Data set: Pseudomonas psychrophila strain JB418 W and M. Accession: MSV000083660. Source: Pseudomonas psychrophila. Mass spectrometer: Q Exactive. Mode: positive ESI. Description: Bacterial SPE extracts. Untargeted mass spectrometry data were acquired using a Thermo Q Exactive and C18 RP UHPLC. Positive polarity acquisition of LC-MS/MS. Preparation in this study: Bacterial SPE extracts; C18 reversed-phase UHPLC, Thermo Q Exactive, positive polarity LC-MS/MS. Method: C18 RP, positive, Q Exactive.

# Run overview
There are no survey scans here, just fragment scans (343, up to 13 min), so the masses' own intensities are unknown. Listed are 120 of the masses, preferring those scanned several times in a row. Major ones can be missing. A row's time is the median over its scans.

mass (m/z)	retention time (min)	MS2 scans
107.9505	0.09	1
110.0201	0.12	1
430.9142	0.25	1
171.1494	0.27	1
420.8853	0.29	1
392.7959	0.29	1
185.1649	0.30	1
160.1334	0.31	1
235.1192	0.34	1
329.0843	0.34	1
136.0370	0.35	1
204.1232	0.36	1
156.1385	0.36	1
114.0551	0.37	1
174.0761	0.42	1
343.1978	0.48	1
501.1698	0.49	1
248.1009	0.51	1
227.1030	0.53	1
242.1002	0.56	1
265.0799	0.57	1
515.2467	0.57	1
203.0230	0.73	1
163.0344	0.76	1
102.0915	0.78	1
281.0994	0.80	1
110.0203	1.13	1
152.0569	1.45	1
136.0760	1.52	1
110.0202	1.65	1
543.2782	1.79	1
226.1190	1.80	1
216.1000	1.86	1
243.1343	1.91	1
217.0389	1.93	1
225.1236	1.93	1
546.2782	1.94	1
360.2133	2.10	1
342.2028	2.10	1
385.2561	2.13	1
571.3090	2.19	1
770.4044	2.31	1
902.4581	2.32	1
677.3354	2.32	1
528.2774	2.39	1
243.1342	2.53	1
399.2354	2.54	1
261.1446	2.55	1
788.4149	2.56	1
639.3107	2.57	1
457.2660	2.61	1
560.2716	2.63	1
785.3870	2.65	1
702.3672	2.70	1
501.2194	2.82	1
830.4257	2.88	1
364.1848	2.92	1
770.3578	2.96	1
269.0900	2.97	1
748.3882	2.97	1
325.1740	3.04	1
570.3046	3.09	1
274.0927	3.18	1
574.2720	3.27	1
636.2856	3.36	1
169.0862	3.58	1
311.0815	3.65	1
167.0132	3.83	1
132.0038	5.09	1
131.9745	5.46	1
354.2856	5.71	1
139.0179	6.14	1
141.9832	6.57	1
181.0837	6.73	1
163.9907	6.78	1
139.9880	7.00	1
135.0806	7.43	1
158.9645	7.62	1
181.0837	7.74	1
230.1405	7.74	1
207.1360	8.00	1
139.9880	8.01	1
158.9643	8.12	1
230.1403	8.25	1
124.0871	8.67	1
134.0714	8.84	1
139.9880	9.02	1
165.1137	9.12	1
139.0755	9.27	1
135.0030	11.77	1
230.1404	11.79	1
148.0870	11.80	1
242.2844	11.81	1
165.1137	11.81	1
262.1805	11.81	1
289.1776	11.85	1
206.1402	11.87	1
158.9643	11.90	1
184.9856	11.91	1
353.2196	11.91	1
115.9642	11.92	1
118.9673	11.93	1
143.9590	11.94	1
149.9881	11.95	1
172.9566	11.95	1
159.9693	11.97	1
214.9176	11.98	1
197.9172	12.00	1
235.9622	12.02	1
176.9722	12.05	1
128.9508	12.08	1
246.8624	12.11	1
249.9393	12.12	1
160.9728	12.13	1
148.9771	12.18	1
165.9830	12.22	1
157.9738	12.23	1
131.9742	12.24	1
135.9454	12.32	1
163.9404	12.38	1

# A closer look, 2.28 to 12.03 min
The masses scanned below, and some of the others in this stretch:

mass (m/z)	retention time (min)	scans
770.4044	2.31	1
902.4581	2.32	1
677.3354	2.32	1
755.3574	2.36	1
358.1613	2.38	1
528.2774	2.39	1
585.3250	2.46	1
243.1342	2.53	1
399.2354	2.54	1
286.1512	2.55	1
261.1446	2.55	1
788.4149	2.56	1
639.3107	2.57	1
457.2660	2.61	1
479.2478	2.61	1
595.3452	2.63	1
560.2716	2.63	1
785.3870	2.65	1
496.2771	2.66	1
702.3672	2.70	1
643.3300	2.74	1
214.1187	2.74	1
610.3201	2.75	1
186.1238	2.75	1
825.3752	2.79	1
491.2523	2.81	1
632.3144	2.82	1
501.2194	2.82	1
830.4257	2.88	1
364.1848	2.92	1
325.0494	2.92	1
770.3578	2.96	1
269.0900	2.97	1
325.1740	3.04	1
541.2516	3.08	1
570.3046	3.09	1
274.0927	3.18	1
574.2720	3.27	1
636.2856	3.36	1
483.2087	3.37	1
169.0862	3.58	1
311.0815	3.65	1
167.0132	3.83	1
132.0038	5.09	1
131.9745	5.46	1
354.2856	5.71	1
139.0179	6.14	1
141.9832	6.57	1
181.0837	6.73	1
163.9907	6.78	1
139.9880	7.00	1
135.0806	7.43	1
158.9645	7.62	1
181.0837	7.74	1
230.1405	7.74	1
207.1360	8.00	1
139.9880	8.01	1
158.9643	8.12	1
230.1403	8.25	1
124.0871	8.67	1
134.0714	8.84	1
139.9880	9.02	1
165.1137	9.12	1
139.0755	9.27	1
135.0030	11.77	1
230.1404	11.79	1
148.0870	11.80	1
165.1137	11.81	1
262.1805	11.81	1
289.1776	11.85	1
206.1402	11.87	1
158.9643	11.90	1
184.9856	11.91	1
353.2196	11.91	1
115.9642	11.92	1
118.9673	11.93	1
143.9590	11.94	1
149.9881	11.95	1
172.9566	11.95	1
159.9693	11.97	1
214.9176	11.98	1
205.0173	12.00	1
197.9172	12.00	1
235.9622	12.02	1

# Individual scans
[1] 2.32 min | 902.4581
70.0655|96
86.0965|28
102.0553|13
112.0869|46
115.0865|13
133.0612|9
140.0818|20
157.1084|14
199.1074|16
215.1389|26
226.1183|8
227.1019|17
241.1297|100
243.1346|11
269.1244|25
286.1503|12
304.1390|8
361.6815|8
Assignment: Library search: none. No formula scored well. Low-mass fragments fit 157.1084 C6H13N4O+, 140.0818 C6H10N3O+, 115.0865 C5H11N2O+, 112.0869 C5H10N3+, 102.0553 C4H8NO2+, 86.0965 C5H12N+, 70.0655 C4H8N+.

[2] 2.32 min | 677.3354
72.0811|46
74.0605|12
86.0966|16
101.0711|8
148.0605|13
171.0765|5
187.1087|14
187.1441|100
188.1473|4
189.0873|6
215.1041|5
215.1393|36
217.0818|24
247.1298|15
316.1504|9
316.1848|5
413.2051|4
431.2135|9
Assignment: Likely formula C28H48N6O13 ([M+H]+, ion C28H49N6O13+). Confidence 0.99. Class: Carboxylic acids and derivatives.
Assigned peaks:
  316.1504 C13H22N3O6+
  217.0818 C8H13N2O5+
  215.1393 C10H19N2O3+
  215.1041 C10H11N6+
  189.0873 C7H13N2O4+
  187.1441 C9H19N2O2+
  187.1087 C8H15N2O3+
  171.0765 C7H11N2O3+
  148.0605 C5H10NO4+
  101.0711 C4H9N2O+
  86.0966 C5H12N+
  74.0605 C3H8NO+
  72.0811 C4H10N+

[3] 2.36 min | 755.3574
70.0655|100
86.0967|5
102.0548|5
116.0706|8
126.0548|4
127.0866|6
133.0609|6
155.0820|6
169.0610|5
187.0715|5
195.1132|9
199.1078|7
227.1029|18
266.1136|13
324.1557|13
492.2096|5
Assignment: Likely formula C32H50N8O13 ([M+H]+, ion C32H51N8O13+). Confidence 0.92.
Assigned peaks:
  324.1557 C15H22N3O5+
  266.1136 C12H16N3O4+
  227.1029 C10H15N2O4+
  199.1078 C9H15N2O3+
  195.1132 C10H15N2O2+
  187.0715 C7H11N2O4+
  169.0610 C7H9N2O3+
  155.0820 C7H11N2O2+
  133.0609 C4H9N2O3+
  127.0866 C6H11N2O+
  126.0548 C6H8NO2+
  116.0706 C5H10NO2+
  102.0548 C4H8NO2+
  86.0967 C5H12N+
  70.0655 C4H8N+

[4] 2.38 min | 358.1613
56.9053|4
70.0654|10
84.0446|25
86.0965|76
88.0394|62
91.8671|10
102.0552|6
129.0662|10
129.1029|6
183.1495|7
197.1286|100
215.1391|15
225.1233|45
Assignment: Ion formula C15H24N3O7+; adduct and structure open. Confidence 0.96.
Assigned peaks:
  225.1233 C11H17N2O3+
  215.1391 C10H19N2O3+
  197.1286 C10H17N2O2+
  183.1495 C10H19N2O+
  129.1029 C6H13N2O+
  129.0662 C5H9N2O2+
  102.0552 C4H8NO2+
  88.0394 C3H6NO2+
  86.0965 C5H12N+
  84.0446 C4H6NO+
  70.0654 C4H8N+

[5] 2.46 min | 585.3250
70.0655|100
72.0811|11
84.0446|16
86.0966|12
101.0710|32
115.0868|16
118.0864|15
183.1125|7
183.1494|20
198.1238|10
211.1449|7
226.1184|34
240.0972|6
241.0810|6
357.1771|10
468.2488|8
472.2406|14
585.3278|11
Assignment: Likely formula C26H44N6O9 ([M+H]+, ion C26H45N6O9+). Confidence 0.99.
Assigned peaks:
  585.3278 C26H45N6O9+ (precursor)
  472.2406 C20H34N5O8+
  357.1771 C15H25N4O6+
  226.1184 C10H16N3O3+
  211.1449 C11H19N2O2+
  198.1238 C9H16N3O2+
  183.1494 C10H19N2O+
  183.1125 C9H15N2O2+
  118.0864 C5H12NO2+
  115.0868 C5H11N2O+
  101.0710 C4H9N2O+
  86.0966 C5H12N+
  84.0446 C4H6NO+
  72.0811 C4H10N+
  70.0655 C4H8N+

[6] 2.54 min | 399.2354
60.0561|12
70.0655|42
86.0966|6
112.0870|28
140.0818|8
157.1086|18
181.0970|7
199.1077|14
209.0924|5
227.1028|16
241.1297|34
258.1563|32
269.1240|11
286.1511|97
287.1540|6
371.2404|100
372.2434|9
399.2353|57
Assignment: Tentative composition C17H31N6O5+. Confidence 0.54.
Assigned peaks:
  399.2353 C17H31N6O5+ (precursor)
  371.2404 C16H31N6O4+ (CO lost)
  286.1511 C11H20N5O4+
  269.1240 C11H17N4O4+
  258.1563 C10H20N5O3+
  241.1297 C10H17N4O3+
  227.1028 C10H15N2O4+
  209.0924 C10H13N2O3+
  199.1077 C9H15N2O3+
  181.0970 C9H13N2O2+
  157.1086 C6H13N4O+
  140.0818 C6H10N3O+
  112.0870 C5H10N3+
  86.0966 C5H12N+
  70.0655 C4H8N+

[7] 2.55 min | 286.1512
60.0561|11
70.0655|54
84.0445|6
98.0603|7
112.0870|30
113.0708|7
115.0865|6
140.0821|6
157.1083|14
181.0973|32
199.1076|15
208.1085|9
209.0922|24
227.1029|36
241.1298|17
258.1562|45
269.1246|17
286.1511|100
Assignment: Ion formula C11H20N5O4+; adduct and structure open. Confidence 0.98.
Assigned peaks:
  286.1511 C11H20N5O4+ (precursor)
  269.1246 C11H17N4O4+ (NH3 lost)
  258.1562 C10H20N5O3+ (CO lost)
  241.1298 C10H17N4O3+ (CH3NO lost)
  227.1029 C10H15N2O4+ (CH5N3 lost)
  209.0922 C10H13N2O3+ (CH7N3O lost)
  208.1085 C10H14N3O2+ (CH6N2O2 lost)
  199.1076 C9H15N2O3+ (C2H5N3O lost)
  181.0973 C9H13N2O2+
  157.1083 C6H13N4O+
  140.0821 C6H10N3O+
  115.0865 C5H11N2O+
  113.0708 C5H9N2O+
  112.0870 C5H10N3+
  98.0603 C5H8NO+
  84.0445 C4H6NO+
  70.0655 C4H8N+

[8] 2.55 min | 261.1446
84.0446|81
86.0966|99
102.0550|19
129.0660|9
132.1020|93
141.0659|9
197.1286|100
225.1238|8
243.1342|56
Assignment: Likely formula C11H20N2O5 ([M+H]+, ion C11H21N2O5+). Confidence 0.99.
Assigned peaks:
  243.1342 C11H19N2O4+ (H2O lost)
  225.1238 C11H17N2O3+ (2 H2O lost)
  197.1286 C10H17N2O2+ (CH2O2 + H2O lost)
  141.0659 C6H9N2O2+
  132.1020 C6H14NO2+
  129.0660 C5H9N2O2+
  102.0550 C4H8NO2+
  86.0966 C5H12N+
  84.0446 C4H6NO+
Structure candidates for C11H20N2O5 [M+H]+, most likely first:
  glutamylisoleucine, CCC(C)C(NC(=O)C(N)CCC(=O)O)C(=O)O, p=0.43
  Glu-Leu, CC(C)CC(NC(=O)C(N)CCC(=O)O)C(=O)O, p=0.03
  gamma-Glu-Ile, CCC(C)C(NC(=O)CCC(N)C(=O)O)C(=O)O, p=0.03
  not listed, p=0.51

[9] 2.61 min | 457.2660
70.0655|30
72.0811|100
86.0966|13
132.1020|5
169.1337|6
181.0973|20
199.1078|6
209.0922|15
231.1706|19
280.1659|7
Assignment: Likely formula C21H36N4O7 ([M+H]+, ion C21H37N4O7+). Confidence 1.00.
Assigned peaks:
  280.1659 C14H22N3O3+
  231.1706 C11H23N2O3+
  209.0922 C10H13N2O3+
  199.1078 C9H15N2O3+
  181.0973 C9H13N2O2+
  169.1337 C9H17N2O+
  132.1020 C6H14NO2+
  86.0966 C5H12N+
  72.0811 C4H10N+
  70.0655 C4H8N+
Structure candidates for C21H36N4O7 [M+H]+, most likely first:
  CC(C)CC(NC(=O)C(NC(=O)C1CCCN1C(=O)C(N)CCC(=O)O)C(C)C)C(=O)O (in silico), p=0.13
  CCC(C)C(NC(=O)C(NC(=O)C1CCCN1C(=O)C(N)CCC(=O)O)C(C)C)C(=O)O (in silico), p=0.06
  not listed, p=0.81

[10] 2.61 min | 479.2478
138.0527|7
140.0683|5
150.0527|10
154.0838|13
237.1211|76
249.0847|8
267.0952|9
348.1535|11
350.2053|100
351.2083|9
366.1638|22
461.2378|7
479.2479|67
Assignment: Appears at about the same time as scan 9, and together they fit one molecule, C21H36N4O7, as [M+H]+ there and [M+Na]+ here. That would make the ion C21H36N4NaO7+.
Assigned peaks:
  479.2479 C21H36N4NaO7+ (precursor)
  461.2378 C21H34N4NaO6+ (H2O lost)
  366.1638 C15H25N3NaO6+
  350.2053 C16H29N3NaO4+
  348.1535 C15H23N3NaO5+
  267.0952 C10H16N2NaO5+
  249.0847 C10H14N2NaO4+
  237.1211 C10H18N2NaO3+
  154.0838 C6H13NNaO2+
  150.0527 C6H9NNaO2+
  140.0683 C5H11NNaO2+
  138.0527 C5H9NNaO2+

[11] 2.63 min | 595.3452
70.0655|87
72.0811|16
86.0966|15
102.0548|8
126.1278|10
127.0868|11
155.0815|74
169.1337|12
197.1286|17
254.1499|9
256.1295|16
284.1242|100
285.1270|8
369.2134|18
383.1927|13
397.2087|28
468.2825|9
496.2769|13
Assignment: Likely formula C28H46N6O8 ([M+H]+, ion C28H47N6O8+). Confidence 1.00.
Assigned peaks:
  496.2769 C23H38N5O7+ (C5H9NO lost)
  468.2825 C22H38N5O6+
  397.2087 C18H29N4O6+
  383.1927 C17H27N4O6+
  369.2134 C17H29N4O5+
  284.1242 C12H18N3O5+
  256.1295 C11H18N3O4+
  254.1499 C12H20N3O3+
  197.1286 C10H17N2O2+
  169.1337 C9H17N2O+
  155.0815 C7H11N2O2+
  127.0868 C6H11N2O+
  126.1278 C8H16N+
  102.0548 C4H8NO2+
  86.0966 C5H12N+
  72.0811 C4H10N+
  70.0655 C4H8N+

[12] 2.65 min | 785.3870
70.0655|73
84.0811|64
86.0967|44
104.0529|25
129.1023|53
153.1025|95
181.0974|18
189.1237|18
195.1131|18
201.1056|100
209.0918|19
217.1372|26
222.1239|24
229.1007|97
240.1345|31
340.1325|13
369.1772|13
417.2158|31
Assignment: Likely formula C34H56N8O11S ([M+H]+, ion C34H57N8O11S+). Confidence 0.94.
Assigned peaks:
  240.1345 C11H18N3O3+
  222.1239 C11H16N3O2+
  217.1372 C10H21N2OS+
  209.0918 C10H13N2O3+
  189.1237 C8H17N2O3+
  153.1025 C8H13N2O+
  129.1023 C6H13N2O+
  104.0529 C4H10NS+
  86.0967 C5H12N+
  84.0811 C5H10N+
  70.0655 C4H8N+

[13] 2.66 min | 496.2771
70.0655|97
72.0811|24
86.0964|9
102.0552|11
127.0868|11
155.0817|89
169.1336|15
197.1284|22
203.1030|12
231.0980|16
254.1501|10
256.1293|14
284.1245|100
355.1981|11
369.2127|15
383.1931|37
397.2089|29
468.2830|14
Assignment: Likely formula C23H37N5O7 ([M+H]+, ion C23H38N5O7+). Confidence 0.99.
Assigned peaks:
  468.2830 C22H38N5O6+ (CO lost)
  397.2089 C18H29N4O6+ (C5H9NO lost)
  383.1931 C17H27N4O6+
  369.2127 C17H29N4O5+
  355.1981 C16H27N4O5+
  284.1245 C12H18N3O5+
  256.1293 C11H18N3O4+
  254.1501 C12H20N3O3+
  231.0980 C9H15N2O5+
  203.1030 C8H15N2O4+
  197.1284 C10H17N2O2+
  169.1336 C9H17N2O+
  155.0817 C7H11N2O2+
  127.0868 C6H11N2O+
  102.0552 C4H8NO2+
  86.0964 C5H12N+
  72.0811 C4H10N+
  70.0655 C4H8N+
Structure candidates for C23H37N5O7 [M+H]+, most likely first:
  CCC(C)C1NC(=O)C(CCC(=O)O)NC(=O)CNC(=O)C2CCCN2C(=O)C(C(C)C)NC1=O (in silico), p=0.05
  CCC(C)C1NC(=O)C(C(C)C)NC(=O)C(CCC(=O)O)NC(=O)CNC(=O)C2CCCN2C1=O, p=0.05
  not listed, p=0.90

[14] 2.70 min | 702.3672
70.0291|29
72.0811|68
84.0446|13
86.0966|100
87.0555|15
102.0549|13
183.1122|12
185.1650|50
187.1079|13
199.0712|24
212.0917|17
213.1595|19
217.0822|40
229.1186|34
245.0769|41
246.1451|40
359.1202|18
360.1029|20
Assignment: Likely formula C30H51N7O12 ([M+H]+, ion C30H52N7O12+). Confidence 1.00.
Assigned peaks:
  359.1202 C13H19N4O8+
  246.1451 C10H20N3O4+
  245.0769 C9H13N2O6+
  229.1186 C10H17N2O4+
  217.0822 C8H13N2O5+
  213.1595 C11H21N2O2+
  212.0917 C10H14NO4+
  199.0712 C8H11N2O4+
  187.1079 C8H15N2O3+
  185.1650 C10H21N2O+
  183.1122 C9H15N2O2+
  102.0549 C4H8NO2+
  87.0555 C3H7N2O+
  86.0966 C5H12N+
  84.0446 C4H6NO+
  72.0811 C4H10N+
  70.0291 C3H4NO+

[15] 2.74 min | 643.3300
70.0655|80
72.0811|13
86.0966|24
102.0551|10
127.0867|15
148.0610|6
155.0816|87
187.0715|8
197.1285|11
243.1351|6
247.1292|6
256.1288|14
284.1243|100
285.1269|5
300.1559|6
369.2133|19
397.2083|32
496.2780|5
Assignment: Likely formula C28H46N6O11 ([M+H]+, ion C28H47N6O11+). Confidence 0.98.
Assigned peaks:
  496.2780 C23H38N5O7+
  300.1559 C13H22N3O5+
  284.1243 C12H18N3O5+
  256.1288 C11H18N3O4+
  247.1292 C10H19N2O5+
  197.1285 C10H17N2O2+
  187.0715 C7H11N2O4+
  155.0816 C7H11N2O2+
  127.0867 C6H11N2O+
  102.0551 C4H8NO2+
  86.0966 C5H12N+
  72.0811 C4H10N+
  70.0655 C4H8N+

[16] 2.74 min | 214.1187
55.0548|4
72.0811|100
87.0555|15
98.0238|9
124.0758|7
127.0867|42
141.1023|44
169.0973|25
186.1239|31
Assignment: Ion formula C9H16N3O3+; adduct and structure open. Confidence 0.92. Class: Carboxylic acids and derivatives.
Assigned peaks:
  186.1239 C8H16N3O2+ (CO lost)
  169.0973 C8H13N2O2+ (CH3NO lost)
  141.1023 C7H13N2O+ (C2H3NO2 lost)
  127.0867 C6H11N2O+ (C3H5NO2 lost)
  124.0758 C7H10NO+ (C2H6N2O2 lost)
  98.0238 C4H4NO2+
  87.0555 C3H7N2O+
  72.0811 C4H10N+
  55.0548 C4H7+

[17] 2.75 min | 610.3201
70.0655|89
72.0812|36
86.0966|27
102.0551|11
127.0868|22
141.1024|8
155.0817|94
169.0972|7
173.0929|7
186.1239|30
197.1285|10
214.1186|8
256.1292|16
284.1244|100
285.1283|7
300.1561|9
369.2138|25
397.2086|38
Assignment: Likely formula C27H43N7O9 ([M+H]+, ion C27H44N7O9+). Confidence 1.00.
Assigned peaks:
  397.2086 C18H29N4O6+
  369.2138 C17H29N4O5+
  284.1244 C12H18N3O5+
  256.1292 C11H18N3O4+
  214.1186 C9H16N3O3+
  197.1285 C10H17N2O2+
  186.1239 C8H16N3O2+
  173.0929 C7H13N2O3+
  169.0972 C8H13N2O2+
  155.0817 C7H11N2O2+
  141.1024 C7H13N2O+
  127.0868 C6H11N2O+
  102.0551 C4H8NO2+
  86.0966 C5H12N+
  72.0812 C4H10N+
  70.0655 C4H8N+

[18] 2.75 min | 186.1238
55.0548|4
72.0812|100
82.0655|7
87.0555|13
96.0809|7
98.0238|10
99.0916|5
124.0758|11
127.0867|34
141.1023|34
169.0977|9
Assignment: Tentative composition C8H16N3O2+. Confidence 0.89. Class: Carboxylic acids and derivatives. May be an in-source fragment.
Assigned peaks:
  169.0977 C8H13N2O2+ (NH3 lost)
  141.1023 C7H13N2O+ (CH3NO lost)
  127.0867 C6H11N2O+ (C2H5NO lost)
  124.0758 C7H10NO+ (CH6N2O lost)
  99.0916 C5H11N2+ (C3H5NO2 lost)
  98.0238 C4H4NO2+ (C4H12N2 lost)
  96.0809 C6H10N+ (C2H6N2O2 lost)
  87.0555 C3H7N2O+ (C5H9NO lost)
  82.0655 C5H8N+
  72.0812 C4H10N+
  55.0548 C4H7+

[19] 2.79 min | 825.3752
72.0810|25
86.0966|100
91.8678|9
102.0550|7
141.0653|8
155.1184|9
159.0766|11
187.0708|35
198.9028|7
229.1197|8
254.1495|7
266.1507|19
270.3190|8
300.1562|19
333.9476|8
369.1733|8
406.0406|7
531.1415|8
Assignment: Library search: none. No formula scored well. Low-mass fragments fit 159.0766 C6H11N2O3+, 155.1184 C8H15N2O+, 102.0550 C4H8NO2+, 86.0966 C5H12N+, 72.0810 C4H10N+.

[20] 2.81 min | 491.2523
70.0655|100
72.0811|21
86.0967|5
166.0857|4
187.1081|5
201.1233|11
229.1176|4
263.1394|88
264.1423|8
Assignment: Likely formula C24H34N4O7 ([M+H]+, ion C24H35N4O7+). Confidence 0.96.
Assigned peaks:
  263.1394 C14H19N2O3+
  229.1176 C10H17N2O4+
  201.1233 C9H17N2O3+
  187.1081 C8H15N2O3+
  166.0857 C9H12NO2+
  86.0967 C5H12N+
  72.0811 C4H10N+
  70.0655 C4H8N+
Structure candidates for C24H34N4O7 [M+H]+, most likely first:
  CC(C)C(N)C(=O)NC(CCC(=O)O)C(=O)N1CCCC1C(=O)NC(Cc1ccccc1)C(=O)O (in silico), p=0.21
  not listed, p=0.79

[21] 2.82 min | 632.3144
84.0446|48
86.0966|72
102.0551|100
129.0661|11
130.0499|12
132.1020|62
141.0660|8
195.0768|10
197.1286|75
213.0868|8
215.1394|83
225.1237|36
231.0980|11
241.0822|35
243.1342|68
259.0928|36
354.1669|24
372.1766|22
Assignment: Likely formula C27H45N5O12 ([M+H]+, ion C27H46N5O12+). Confidence 0.99.
Assigned peaks:
  372.1766 C16H26N3O7+
  354.1669 C16H24N3O6+
  259.0928 C10H15N2O6+
  243.1342 C11H19N2O4+
  241.0822 C10H13N2O5+
  231.0980 C9H15N2O5+
  225.1237 C11H17N2O3+
  215.1394 C10H19N2O3+
  213.0868 C9H13N2O4+
  197.1286 C10H17N2O2+
  195.0768 C9H11N2O3+
  141.0660 C6H9N2O2+
  132.1020 C6H14NO2+
  130.0499 C5H8NO3+
  129.0661 C5H9N2O2+
  102.0551 C4H8NO2+
  86.0966 C5H12N+
  84.0446 C4H6NO+

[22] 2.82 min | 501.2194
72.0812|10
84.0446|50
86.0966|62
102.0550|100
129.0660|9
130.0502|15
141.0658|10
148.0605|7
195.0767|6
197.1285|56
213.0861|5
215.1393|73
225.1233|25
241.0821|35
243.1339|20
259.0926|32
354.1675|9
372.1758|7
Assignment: Ion formula C21H33N4O10+; adduct and structure open. Confidence 0.97.
Assigned peaks:
  372.1758 C16H26N3O7+
  259.0926 C10H15N2O6+
  243.1339 C11H19N2O4+
  241.0821 C10H13N2O5+
  225.1233 C11H17N2O3+
  215.1393 C10H19N2O3+
  197.1285 C10H17N2O2+
  195.0767 C9H11N2O3+
  148.0605 C5H10NO4+
  141.0658 C6H9N2O2+
  130.0502 C5H8NO3+
  129.0660 C5H9N2O2+
  102.0550 C4H8NO2+
  86.0966 C5H12N+
  84.0446 C4H6NO+
  72.0812 C4H10N+

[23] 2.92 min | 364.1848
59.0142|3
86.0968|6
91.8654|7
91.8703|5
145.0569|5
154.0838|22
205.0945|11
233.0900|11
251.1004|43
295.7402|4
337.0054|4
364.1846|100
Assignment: Likely formula C16H27N3O5 ([M+Na]+, ion C16H27N3NaO5+). Confidence 0.93.
Assigned peaks:
  364.1846 C16H27N3NaO5+ (precursor)
  251.1004 C10H16N2NaO4+
  233.0900 C10H14N2NaO3+
  205.0945 C9H14N2NaO2+
  154.0838 C6H13NNaO2+
  86.0968 C5H12N+
Structure candidates for C16H27N3O5 [M+Na]+, most likely first:
  CC(C)CC(NC(=O)C(NC(=O)C1CCC(=O)N1)C(C)C)C(=O)O (in silico), p=0.10
  CCC(C)C(NC(=O)C(NC(=O)C1CCC(=O)N1)C(C)C)C(=O)O (in silico), p=0.03
  not listed, p=0.87

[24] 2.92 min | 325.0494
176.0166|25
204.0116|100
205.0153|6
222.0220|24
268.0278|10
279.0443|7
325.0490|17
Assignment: Likely formula C13H12N2O6S ([M+H]+, ion C13H13N2O6S+). Confidence 0.96.
Assigned peaks:
  325.0490 C13H13N2O6S+ (precursor)
  279.0443 C12H11N2O4S+ (CH2O2 lost)
  268.0278 C11H10NO5S+ (C2H3NO lost)
  222.0220 C10H8NO3S+
  204.0116 C10H6NO2S+
  176.0166 C9H6NOS+

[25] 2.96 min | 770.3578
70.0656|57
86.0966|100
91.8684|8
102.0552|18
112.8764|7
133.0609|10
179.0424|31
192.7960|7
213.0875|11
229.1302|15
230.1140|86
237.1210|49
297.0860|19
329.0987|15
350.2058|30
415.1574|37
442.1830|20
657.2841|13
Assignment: Likely formula C33H51N7O14 ([M+H]+, ion C33H52N7O14+). Confidence 0.88.
Assigned peaks:
  657.2841 C28H43N5O13+•
  297.0860 C14H11N5O3+•
  230.1140 C9H16N3O4+
  229.1302 C9H17N4O3+
  213.0875 C9H13N2O4+
  133.0609 C4H9N2O3+
  102.0552 C4H8NO2+
  86.0966 C5H12N+
  70.0656 C4H8N+

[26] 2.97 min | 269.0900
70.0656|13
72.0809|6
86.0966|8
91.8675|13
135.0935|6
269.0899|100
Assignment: Likely formula C13H14N2O3 ([M+Na]+, ion C13H14N2NaO3+).

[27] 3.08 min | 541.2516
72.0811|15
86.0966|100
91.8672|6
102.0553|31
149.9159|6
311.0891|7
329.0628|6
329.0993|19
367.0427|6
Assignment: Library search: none. No formula scored well. Low-mass fragments fit 102.0553 C4H8NO2+, 86.0966 C5H12N+, 72.0811 C4H10N+.

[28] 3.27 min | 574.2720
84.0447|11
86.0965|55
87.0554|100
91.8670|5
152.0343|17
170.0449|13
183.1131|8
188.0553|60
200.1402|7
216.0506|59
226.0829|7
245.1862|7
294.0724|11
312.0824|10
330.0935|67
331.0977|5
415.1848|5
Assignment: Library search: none. Formula candidates: C24H40N5O11+ 0.47. Low-mass fragments fit 170.0449 C7H8NO4+, 87.0554 C3H7N2O+, 86.0965 C5H12N+, 84.0447 C4H6NO+.

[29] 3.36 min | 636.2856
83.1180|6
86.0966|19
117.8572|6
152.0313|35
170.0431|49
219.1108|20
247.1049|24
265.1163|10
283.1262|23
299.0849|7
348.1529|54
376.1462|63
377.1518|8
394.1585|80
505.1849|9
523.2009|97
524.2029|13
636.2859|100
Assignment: Likely formula C27H43N5O11 ([M+Na]+, ion C27H43N5NaO11+). Another ion of the same compound would help confirm this. Confidence 0.78.
Assigned peaks:
  636.2859 C27H43N5NaO11+ (precursor)
  523.2009 C21H32N4NaO10+
  376.1462 C13H22N5O8+
  265.1163 C11H18N2NaO4+
  219.1108 C10H16N2NaO2+
  86.0966 C5H12N+

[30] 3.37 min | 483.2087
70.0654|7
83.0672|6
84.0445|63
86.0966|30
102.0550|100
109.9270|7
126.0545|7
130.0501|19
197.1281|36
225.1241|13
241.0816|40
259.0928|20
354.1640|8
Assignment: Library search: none. Formula candidates: C21H31N4O9+ 0.14. Low-mass fragments fit 130.0501 C5H8NO3+, 102.0550 C4H8NO2+, 86.0966 C5H12N+, 84.0445 C4H6NO+, 70.0654 C4H8N+.

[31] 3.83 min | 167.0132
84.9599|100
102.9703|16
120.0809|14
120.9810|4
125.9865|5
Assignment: Reads as calcium adduct ion (CaC5H7N2O2+). Confidence 0.86.

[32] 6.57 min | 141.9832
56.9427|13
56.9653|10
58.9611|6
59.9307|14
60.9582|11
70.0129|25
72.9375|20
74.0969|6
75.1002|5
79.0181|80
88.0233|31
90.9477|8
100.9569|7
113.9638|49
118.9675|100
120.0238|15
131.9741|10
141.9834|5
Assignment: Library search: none. No formula scored well. Low-mass fragments fit 79.0181 C5H3O+.

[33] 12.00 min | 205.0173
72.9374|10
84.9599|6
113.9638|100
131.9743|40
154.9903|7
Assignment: Reads as inorganic or metal-containing ion. Confidence 0.80.

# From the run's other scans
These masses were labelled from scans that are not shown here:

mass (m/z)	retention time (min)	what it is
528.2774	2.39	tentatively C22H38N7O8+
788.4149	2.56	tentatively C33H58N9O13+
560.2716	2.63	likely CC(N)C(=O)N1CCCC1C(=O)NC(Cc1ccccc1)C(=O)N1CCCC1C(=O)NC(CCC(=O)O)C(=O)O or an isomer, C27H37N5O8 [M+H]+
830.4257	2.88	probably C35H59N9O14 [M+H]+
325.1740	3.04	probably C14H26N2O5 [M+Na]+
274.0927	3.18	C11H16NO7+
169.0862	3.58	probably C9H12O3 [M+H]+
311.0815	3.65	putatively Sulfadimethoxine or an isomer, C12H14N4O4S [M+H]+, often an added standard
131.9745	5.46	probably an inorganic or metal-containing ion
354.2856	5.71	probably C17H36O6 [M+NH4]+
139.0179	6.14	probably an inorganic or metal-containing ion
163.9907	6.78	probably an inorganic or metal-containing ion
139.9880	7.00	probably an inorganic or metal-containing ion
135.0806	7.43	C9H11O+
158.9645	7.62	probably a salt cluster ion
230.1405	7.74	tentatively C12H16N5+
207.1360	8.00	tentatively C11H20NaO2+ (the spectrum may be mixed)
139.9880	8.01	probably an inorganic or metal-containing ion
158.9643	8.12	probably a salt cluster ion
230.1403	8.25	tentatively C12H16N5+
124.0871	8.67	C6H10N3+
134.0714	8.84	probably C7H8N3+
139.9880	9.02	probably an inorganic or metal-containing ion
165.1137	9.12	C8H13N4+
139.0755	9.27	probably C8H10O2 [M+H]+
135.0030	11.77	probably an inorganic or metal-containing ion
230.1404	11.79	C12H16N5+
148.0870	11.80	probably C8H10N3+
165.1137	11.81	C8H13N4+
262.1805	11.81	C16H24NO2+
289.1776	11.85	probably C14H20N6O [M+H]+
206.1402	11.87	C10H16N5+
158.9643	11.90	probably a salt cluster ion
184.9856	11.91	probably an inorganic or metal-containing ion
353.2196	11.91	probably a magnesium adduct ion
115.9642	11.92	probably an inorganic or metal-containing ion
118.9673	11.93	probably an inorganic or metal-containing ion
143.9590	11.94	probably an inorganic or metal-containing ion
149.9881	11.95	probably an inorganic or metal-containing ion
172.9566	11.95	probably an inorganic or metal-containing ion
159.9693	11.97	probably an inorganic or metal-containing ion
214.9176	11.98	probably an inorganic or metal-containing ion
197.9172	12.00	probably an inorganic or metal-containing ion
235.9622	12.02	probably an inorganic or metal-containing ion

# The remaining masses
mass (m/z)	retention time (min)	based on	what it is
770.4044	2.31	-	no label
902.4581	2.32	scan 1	no label
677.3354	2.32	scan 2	probably C28H48N6O13 [M+H]+
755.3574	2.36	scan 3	probably C32H50N8O13 [M+H]+
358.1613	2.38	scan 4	C15H24N3O7+
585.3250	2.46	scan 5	probably C26H44N6O9 [M+H]+
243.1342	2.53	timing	probably [M+H-H2O]+ of the molecule that gives 261.1446 (C11H20N2O5)
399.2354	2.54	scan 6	tentatively C17H31N6O5+
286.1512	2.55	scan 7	C11H20N5O4+
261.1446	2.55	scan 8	probably C11H20N2O5 [M+H]+
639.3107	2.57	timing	probably [M+2Na-H]+ of the molecule that gives 595.3452 (C28H46N6O8)
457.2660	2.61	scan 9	probably C21H36N4O7 [M+H]+
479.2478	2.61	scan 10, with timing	probably [M+Na]+ of the molecule that gives 457.2660 (C21H36N4O7)
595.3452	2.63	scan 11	probably C28H46N6O8 [M+H]+
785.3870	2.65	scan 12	probably C34H56N8O11S [M+H]+
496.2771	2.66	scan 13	probably C23H37N5O7 [M+H]+
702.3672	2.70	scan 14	probably C30H51N7O12 [M+H]+
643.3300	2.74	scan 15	probably C28H46N6O11 [M+H]+
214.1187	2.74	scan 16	C9H16N3O3+
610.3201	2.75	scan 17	probably C27H43N7O9 [M+H]+
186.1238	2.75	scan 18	tentatively C8H16N3O2+
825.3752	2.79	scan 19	no label
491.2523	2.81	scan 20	probably C24H34N4O7 [M+H]+
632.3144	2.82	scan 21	probably C27H45N5O12 [M+H]+
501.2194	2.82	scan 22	C21H33N4O10+
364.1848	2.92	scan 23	probably C16H27N3O5 [M+Na]+
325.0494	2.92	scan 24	probably C13H12N2O6S [M+H]+
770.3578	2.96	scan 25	probably C33H51N7O14 [M+H]+
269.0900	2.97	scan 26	probably C13H14N2O3 [M+Na]+
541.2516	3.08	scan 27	no label
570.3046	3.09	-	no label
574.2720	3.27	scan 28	no label
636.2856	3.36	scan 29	probably C27H43N5O11 [M+Na]+
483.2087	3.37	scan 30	no label
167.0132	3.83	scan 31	probably a calcium adduct ion
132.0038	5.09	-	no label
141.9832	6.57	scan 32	no label
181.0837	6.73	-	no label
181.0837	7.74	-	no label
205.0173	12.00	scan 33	probably an inorganic or metal-containing ion

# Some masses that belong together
- At 2.55 min, 2 masses probably come from one molecule, C11H20N2O5: 261.1446 [M+H]+ and 243.1342 [M+H-H2O]+.
- At 2.61 min, 2 masses probably come from one molecule, C21H36N4O7: 457.2660 [M+H]+ and 479.2478 [M+Na]+.
- At 2.63 min, 2 masses probably come from one molecule, C28H46N6O8: 595.3452 [M+H]+ and 639.3107 [M+2Na-H]+.